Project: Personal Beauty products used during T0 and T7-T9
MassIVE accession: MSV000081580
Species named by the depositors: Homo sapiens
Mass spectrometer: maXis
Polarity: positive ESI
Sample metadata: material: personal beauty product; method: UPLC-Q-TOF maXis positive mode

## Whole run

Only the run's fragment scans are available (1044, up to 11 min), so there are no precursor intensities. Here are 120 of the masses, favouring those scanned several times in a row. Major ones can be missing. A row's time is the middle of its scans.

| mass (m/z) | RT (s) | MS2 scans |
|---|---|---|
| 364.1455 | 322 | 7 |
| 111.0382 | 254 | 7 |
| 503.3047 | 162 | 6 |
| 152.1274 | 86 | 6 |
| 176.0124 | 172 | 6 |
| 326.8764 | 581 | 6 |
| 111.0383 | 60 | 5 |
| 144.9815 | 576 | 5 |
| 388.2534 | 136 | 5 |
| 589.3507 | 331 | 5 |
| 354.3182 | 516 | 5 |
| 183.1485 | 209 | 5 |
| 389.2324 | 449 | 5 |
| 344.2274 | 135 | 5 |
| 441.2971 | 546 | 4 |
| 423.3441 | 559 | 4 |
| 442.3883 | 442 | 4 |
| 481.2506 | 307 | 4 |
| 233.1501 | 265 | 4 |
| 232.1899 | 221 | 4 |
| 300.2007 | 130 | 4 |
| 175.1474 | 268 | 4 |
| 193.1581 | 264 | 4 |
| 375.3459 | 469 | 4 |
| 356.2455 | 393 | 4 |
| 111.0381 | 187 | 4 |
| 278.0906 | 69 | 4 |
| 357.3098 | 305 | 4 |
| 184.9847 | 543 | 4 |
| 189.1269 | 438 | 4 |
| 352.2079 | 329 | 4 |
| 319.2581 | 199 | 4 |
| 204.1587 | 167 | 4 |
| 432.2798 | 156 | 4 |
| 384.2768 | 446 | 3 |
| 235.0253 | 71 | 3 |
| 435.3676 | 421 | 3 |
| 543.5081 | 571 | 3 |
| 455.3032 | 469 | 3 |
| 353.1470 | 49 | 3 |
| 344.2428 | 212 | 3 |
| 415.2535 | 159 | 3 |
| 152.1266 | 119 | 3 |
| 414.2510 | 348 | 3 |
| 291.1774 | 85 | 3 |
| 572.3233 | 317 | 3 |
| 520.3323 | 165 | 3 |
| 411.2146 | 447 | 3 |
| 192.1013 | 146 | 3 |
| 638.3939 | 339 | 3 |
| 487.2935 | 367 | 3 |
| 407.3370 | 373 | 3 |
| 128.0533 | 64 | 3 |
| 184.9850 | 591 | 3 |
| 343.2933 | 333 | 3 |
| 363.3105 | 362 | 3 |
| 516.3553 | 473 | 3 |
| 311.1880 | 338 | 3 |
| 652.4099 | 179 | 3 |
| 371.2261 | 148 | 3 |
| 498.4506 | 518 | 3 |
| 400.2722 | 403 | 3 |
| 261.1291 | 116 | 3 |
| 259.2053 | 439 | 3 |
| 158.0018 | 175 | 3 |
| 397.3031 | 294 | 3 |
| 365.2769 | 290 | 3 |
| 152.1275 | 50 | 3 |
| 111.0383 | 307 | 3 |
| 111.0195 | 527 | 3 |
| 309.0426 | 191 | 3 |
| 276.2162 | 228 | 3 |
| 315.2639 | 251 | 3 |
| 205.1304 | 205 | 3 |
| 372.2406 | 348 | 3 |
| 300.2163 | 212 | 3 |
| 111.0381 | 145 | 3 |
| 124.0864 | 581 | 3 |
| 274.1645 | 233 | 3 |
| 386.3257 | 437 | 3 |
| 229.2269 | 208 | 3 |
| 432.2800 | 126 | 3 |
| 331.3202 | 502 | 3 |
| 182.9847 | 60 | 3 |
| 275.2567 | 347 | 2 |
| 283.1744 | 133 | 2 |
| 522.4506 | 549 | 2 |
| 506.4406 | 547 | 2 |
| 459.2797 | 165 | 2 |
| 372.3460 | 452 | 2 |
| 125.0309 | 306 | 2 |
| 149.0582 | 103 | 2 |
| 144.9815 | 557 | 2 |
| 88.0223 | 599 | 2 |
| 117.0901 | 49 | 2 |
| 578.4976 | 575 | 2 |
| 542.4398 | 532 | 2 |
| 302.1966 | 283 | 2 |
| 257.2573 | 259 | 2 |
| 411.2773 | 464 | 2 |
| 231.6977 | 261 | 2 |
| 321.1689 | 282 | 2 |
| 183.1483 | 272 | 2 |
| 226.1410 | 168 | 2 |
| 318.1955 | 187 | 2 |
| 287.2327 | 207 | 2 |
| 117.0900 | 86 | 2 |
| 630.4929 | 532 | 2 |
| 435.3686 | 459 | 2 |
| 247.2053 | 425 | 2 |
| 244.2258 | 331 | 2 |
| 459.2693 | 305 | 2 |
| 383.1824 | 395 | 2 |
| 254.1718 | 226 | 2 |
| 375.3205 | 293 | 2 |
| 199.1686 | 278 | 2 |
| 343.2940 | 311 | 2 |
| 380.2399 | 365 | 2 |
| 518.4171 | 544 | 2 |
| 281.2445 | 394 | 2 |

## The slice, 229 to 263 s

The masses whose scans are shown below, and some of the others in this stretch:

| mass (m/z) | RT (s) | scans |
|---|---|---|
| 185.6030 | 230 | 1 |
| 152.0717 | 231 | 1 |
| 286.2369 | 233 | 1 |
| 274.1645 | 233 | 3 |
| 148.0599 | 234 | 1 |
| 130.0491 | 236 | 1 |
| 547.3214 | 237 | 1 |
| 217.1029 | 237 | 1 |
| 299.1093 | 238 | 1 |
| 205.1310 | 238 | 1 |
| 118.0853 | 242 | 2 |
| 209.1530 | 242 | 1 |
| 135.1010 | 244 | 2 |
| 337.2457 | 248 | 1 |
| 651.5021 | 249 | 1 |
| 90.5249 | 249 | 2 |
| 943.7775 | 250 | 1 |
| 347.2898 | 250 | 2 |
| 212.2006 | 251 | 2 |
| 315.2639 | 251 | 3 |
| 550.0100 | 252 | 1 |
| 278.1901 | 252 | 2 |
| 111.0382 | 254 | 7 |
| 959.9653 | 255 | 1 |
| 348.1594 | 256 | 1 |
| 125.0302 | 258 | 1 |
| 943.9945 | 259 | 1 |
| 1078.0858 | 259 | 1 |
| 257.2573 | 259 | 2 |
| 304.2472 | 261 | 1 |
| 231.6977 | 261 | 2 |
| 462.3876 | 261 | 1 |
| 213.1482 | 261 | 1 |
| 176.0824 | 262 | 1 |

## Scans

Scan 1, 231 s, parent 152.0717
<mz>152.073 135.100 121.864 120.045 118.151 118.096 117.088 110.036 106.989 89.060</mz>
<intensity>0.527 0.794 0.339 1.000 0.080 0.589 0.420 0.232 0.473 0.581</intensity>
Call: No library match. No confident formula. Neutral losses: CH4O to 120.045.

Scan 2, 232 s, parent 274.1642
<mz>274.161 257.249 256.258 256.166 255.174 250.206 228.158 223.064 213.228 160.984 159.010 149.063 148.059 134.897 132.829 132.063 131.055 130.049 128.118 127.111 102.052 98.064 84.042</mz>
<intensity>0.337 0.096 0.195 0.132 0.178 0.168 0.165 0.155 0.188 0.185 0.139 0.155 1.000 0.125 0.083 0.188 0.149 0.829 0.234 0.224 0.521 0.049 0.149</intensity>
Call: Tentatively Glu-C8:0, CCCCCCCC(=O)NC(CCC(=O)O)C(=O)O or a related isomer (C13H23NO5, [M+H]+).

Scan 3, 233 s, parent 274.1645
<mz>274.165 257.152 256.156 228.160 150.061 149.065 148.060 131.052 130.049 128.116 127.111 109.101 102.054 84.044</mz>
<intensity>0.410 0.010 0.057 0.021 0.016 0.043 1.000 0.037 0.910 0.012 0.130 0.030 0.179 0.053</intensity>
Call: [M+H]+ of Glu-C8:0 (C13H23NO5); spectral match. CCCCCCCC(=O)NC(CCC(=O)O)C(=O)O.
Peak formulas, by exact mass: 84.044 C4H6NO+; 102.054 C4H8NO2+; 109.101 C8H13+; 127.111 C8H15O+ from *C(=O)CCCCCCC; 130.049 C5H8NO3+; 148.060 C5H10NO4+ from *NC(CCC(=O)O)C(=O)O; 228.160 C12H22NO3+; 256.156 C13H22NO4+; 274.165 C13H24NO5+ (precursor)

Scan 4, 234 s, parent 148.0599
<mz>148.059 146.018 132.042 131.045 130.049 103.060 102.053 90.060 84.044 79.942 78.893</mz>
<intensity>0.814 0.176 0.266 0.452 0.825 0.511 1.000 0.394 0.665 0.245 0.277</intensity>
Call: The ion is C5H10NO4+.

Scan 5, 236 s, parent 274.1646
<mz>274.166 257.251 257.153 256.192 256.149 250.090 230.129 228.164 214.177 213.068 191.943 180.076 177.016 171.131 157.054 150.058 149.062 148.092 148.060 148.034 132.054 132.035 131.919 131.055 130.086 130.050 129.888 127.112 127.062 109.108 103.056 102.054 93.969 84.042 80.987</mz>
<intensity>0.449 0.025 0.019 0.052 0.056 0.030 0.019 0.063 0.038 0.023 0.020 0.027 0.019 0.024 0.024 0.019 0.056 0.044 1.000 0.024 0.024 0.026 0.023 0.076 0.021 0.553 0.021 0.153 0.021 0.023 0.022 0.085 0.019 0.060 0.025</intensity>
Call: Tentatively Glu-C8:0, CCCCCCCC(=O)NC(CCC(=O)O)C(=O)O or a related isomer (C13H23NO5, [M+H]+). (p = 0.50). Class: Carboxylic acids and derivatives. A better scan would help confirm this.
Chance of each structure for C13H23NO5 [M+H]+: Glu-C8:0, CCCCCCCC(=O)NC(CCC(=O)O)C(=O)O: 31%; 2-(4-methylheptanoylamino)pentanedioic acid, CCCC(C)CCC(=O)NC(CCC(=O)O)C(=O)O: 16%; 2-(3,4,4-trimethylpentanoylamino)pentanedioic acid, CC(CC(=O)NC(CCC(=O)O)C(=O)O)C(C)(C)C: 5%; other: 48%
Peak formulas, by exact mass: 102.054 C4H8NO2+; 127.112 C8H15O+; 130.050 C5H8NO3+; 148.060 C5H10NO4+; 274.166 C13H24NO5+ (precursor)

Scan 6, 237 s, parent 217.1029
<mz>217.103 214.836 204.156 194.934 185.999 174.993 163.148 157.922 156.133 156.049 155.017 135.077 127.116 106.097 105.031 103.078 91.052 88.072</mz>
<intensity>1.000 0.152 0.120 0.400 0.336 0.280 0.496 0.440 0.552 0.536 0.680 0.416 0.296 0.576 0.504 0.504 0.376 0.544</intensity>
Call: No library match. No confident formula. Fragments with one fitting formula: 106.097 C3H12N3O+.

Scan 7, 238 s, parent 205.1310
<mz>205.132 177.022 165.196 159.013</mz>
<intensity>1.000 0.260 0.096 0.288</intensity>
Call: The ion is C10H18N2NaO+. This ion alone may not settle the call.

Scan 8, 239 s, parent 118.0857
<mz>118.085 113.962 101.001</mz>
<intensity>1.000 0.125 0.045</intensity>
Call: The ion is C5H12NO2+. A better scan would help confirm this.

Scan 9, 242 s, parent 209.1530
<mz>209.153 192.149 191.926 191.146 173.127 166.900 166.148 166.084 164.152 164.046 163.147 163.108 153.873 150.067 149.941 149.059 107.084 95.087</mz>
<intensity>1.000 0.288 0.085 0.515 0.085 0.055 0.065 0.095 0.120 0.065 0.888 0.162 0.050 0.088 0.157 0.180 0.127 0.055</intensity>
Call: Ion formula probably C13H21O2+. (p = 0.78).
Peak formulas, by exact mass: 95.087 C7H11+; 107.084 C8H11+; 163.147 C12H19+; 209.153 C13H21O2+ (precursor)

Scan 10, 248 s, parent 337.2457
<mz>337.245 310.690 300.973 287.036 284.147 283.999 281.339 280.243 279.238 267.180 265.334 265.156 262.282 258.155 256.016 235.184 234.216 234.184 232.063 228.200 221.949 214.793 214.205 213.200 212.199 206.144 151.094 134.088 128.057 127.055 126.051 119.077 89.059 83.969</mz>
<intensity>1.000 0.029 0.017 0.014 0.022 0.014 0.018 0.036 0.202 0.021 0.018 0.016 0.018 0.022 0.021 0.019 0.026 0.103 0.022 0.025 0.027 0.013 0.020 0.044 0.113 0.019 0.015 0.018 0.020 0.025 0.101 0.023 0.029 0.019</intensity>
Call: [M+Na]+ of C17H34N2O3; best candidate, uncertain: 2-[3-(decanoylamino)propyl-dimethylazaniumyl]acetate, CCCCCCCCCC(=O)NCCC[N+](C)(C)CC(=O)[O-]. A better scan would help confirm this. (p = 0.67).
Chance of each structure for C17H34N2O3 [M+Na]+: 2-[3-(decanoylamino)propyl-dimethylazaniumyl]acetate, CCCCCCCCCC(=O)NCCC[N+](C)(C)CC(=O)[O-]: 67%; other: 33%
Peak formulas, by exact mass: 212.199 C13H26NO+; 279.238 C15H32N2NaO+; 337.245 C17H34N2NaO3+ (precursor)

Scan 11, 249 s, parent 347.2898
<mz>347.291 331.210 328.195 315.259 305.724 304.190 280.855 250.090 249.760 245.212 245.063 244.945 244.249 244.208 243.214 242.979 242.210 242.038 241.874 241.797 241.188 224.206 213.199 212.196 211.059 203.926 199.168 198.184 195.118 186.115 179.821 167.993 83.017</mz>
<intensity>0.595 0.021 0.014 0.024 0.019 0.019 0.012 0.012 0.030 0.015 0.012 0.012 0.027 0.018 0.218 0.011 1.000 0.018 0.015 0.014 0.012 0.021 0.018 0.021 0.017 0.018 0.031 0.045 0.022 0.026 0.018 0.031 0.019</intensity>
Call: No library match. Ranked ion formulas (unconfirmed): C18H39N2O4+, score 0.21.

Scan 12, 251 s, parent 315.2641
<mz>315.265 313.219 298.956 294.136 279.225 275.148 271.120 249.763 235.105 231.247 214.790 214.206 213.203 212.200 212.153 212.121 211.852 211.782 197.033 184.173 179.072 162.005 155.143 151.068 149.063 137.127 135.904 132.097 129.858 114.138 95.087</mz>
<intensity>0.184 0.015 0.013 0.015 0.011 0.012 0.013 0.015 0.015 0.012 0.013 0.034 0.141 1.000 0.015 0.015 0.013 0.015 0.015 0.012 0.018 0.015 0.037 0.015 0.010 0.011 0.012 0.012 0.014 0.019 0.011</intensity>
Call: Comes out with scan 10, and the two masses fit one molecule, C17H34N2O3, as [M+Na]+ there and [M+H]+ here. [M+H]+ of C17H34N2O3; best candidate, uncertain: 2-[3-(decanoylamino)propyl-dimethylazaniumyl]acetate, CCCCCCCCCC(=O)NCCC[N+](C)(C)CC(=O)[O-]. A better scan would help confirm this. (p = 0.62).
Chance of each structure for C17H34N2O3 [M+H]+: 2-[3-(decanoylamino)propyl-dimethylazaniumyl]acetate, CCCCCCCCCC(=O)NCCC[N+](C)(C)CC(=O)[O-]: 62%; other: 38%
Peak formulas, by exact mass: 212.200 C13H26NO+; 315.265 C17H35N2O3+ (precursor)

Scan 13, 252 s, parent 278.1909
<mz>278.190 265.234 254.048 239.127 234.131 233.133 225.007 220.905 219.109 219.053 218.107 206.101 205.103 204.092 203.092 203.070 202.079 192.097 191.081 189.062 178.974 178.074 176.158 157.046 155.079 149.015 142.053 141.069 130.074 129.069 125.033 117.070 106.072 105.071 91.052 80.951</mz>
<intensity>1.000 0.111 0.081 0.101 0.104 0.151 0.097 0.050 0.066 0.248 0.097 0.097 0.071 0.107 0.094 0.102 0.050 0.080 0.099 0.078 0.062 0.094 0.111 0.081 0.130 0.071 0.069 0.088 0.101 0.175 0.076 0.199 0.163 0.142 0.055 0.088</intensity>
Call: The ion is C20H24N+.

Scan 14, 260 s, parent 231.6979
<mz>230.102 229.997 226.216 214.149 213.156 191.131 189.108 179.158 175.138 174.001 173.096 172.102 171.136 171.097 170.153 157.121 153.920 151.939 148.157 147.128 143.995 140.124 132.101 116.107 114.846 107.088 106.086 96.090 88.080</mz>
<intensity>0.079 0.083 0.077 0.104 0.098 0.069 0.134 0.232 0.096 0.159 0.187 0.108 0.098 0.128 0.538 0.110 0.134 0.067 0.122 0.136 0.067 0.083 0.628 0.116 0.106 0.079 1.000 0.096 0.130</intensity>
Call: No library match. No confident formula.

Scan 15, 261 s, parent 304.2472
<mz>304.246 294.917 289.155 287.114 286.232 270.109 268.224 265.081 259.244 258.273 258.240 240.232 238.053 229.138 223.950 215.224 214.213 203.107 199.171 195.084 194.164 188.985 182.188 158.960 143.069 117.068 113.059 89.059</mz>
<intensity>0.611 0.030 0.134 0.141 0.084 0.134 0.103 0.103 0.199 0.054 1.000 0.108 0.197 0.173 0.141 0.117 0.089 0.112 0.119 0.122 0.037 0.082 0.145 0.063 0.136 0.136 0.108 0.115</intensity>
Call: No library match. Ranked ion formulas (unconfirmed): C16H34NO4+, score 0.55. If right, neutral C16H33NO4, [M+H]+. Assuming C16H34NO4+: fragments: 258.240 C15H32NO2+, 240.232 C15H30NO+, 199.171 C12H23O2+, 143.069 C7H11O3+, 113.059 C6H9O2+. Neutral losses: 2 H2O to 268.224, CH2O2 to 258.240, CH2O2 + H2O to 240.232.

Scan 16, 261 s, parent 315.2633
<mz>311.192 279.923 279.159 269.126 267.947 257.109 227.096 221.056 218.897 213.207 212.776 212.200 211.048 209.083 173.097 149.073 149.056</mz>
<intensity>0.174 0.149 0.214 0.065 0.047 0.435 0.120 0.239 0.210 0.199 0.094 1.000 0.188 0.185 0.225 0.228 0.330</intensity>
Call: This mass peaks at the same time as that of scan 10, and together they fit one molecule, C17H34N2O3, as [M+Na]+ there and [M+H]+ here. The ion is then C17H35N2O3+.

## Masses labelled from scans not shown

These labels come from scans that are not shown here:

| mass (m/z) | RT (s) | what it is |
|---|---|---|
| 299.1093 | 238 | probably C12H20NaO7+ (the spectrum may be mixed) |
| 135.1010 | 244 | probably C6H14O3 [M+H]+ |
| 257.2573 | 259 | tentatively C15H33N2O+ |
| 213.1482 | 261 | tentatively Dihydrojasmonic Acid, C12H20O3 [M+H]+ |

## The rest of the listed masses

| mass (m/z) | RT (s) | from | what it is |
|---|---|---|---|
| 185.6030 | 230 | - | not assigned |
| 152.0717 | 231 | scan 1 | not assigned |
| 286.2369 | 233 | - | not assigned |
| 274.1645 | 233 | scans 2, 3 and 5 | putatively Glu-C8:0, C13H23NO5 [M+H]+ |
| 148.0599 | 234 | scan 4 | probably C5H10NO4+ |
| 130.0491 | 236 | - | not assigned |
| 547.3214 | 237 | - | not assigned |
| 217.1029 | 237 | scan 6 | not assigned |
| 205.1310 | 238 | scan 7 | probably C10H18N2NaO+ |
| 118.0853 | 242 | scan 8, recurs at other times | probably C5H12NO2+ (perhaps background, or a peak's tail) |
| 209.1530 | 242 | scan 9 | tentatively C13H21O2+ |
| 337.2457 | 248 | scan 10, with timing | probably [M+Na]+ of the molecule that gives 315.2639 (C17H34N2O3), usually a lab contaminant |
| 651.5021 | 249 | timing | probably [2M+Na]+ of the molecule that gives 315.2639 (C17H34N2O3), usually a lab contaminant |
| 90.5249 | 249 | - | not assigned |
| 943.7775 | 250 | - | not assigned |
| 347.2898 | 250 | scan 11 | not assigned |
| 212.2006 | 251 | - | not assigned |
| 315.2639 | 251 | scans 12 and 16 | tentatively 2-[3-(decanoylamino)propyl-dimethylazaniumyl]acetate, C17H34N2O3 [M+H]+, usually a lab contaminant |
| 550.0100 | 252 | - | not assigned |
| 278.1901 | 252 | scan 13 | probably C20H24N+ |
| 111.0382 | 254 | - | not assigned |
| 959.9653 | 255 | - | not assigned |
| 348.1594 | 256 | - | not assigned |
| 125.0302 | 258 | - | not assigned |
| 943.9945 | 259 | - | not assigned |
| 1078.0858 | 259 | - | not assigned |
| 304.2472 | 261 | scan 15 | not assigned |
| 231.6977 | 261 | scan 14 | not assigned |
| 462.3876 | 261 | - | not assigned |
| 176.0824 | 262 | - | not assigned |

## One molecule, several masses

- At 251 s, 3 masses probably come from one molecule, tentatively 2-[3-(decanoylamino)propyl-dimethylazaniumyl]acetate (C17H34N2O3), usually a lab contaminant: 315.2639 [M+H]+, 337.2457 [M+Na]+ and 651.5021 [2M+Na]+.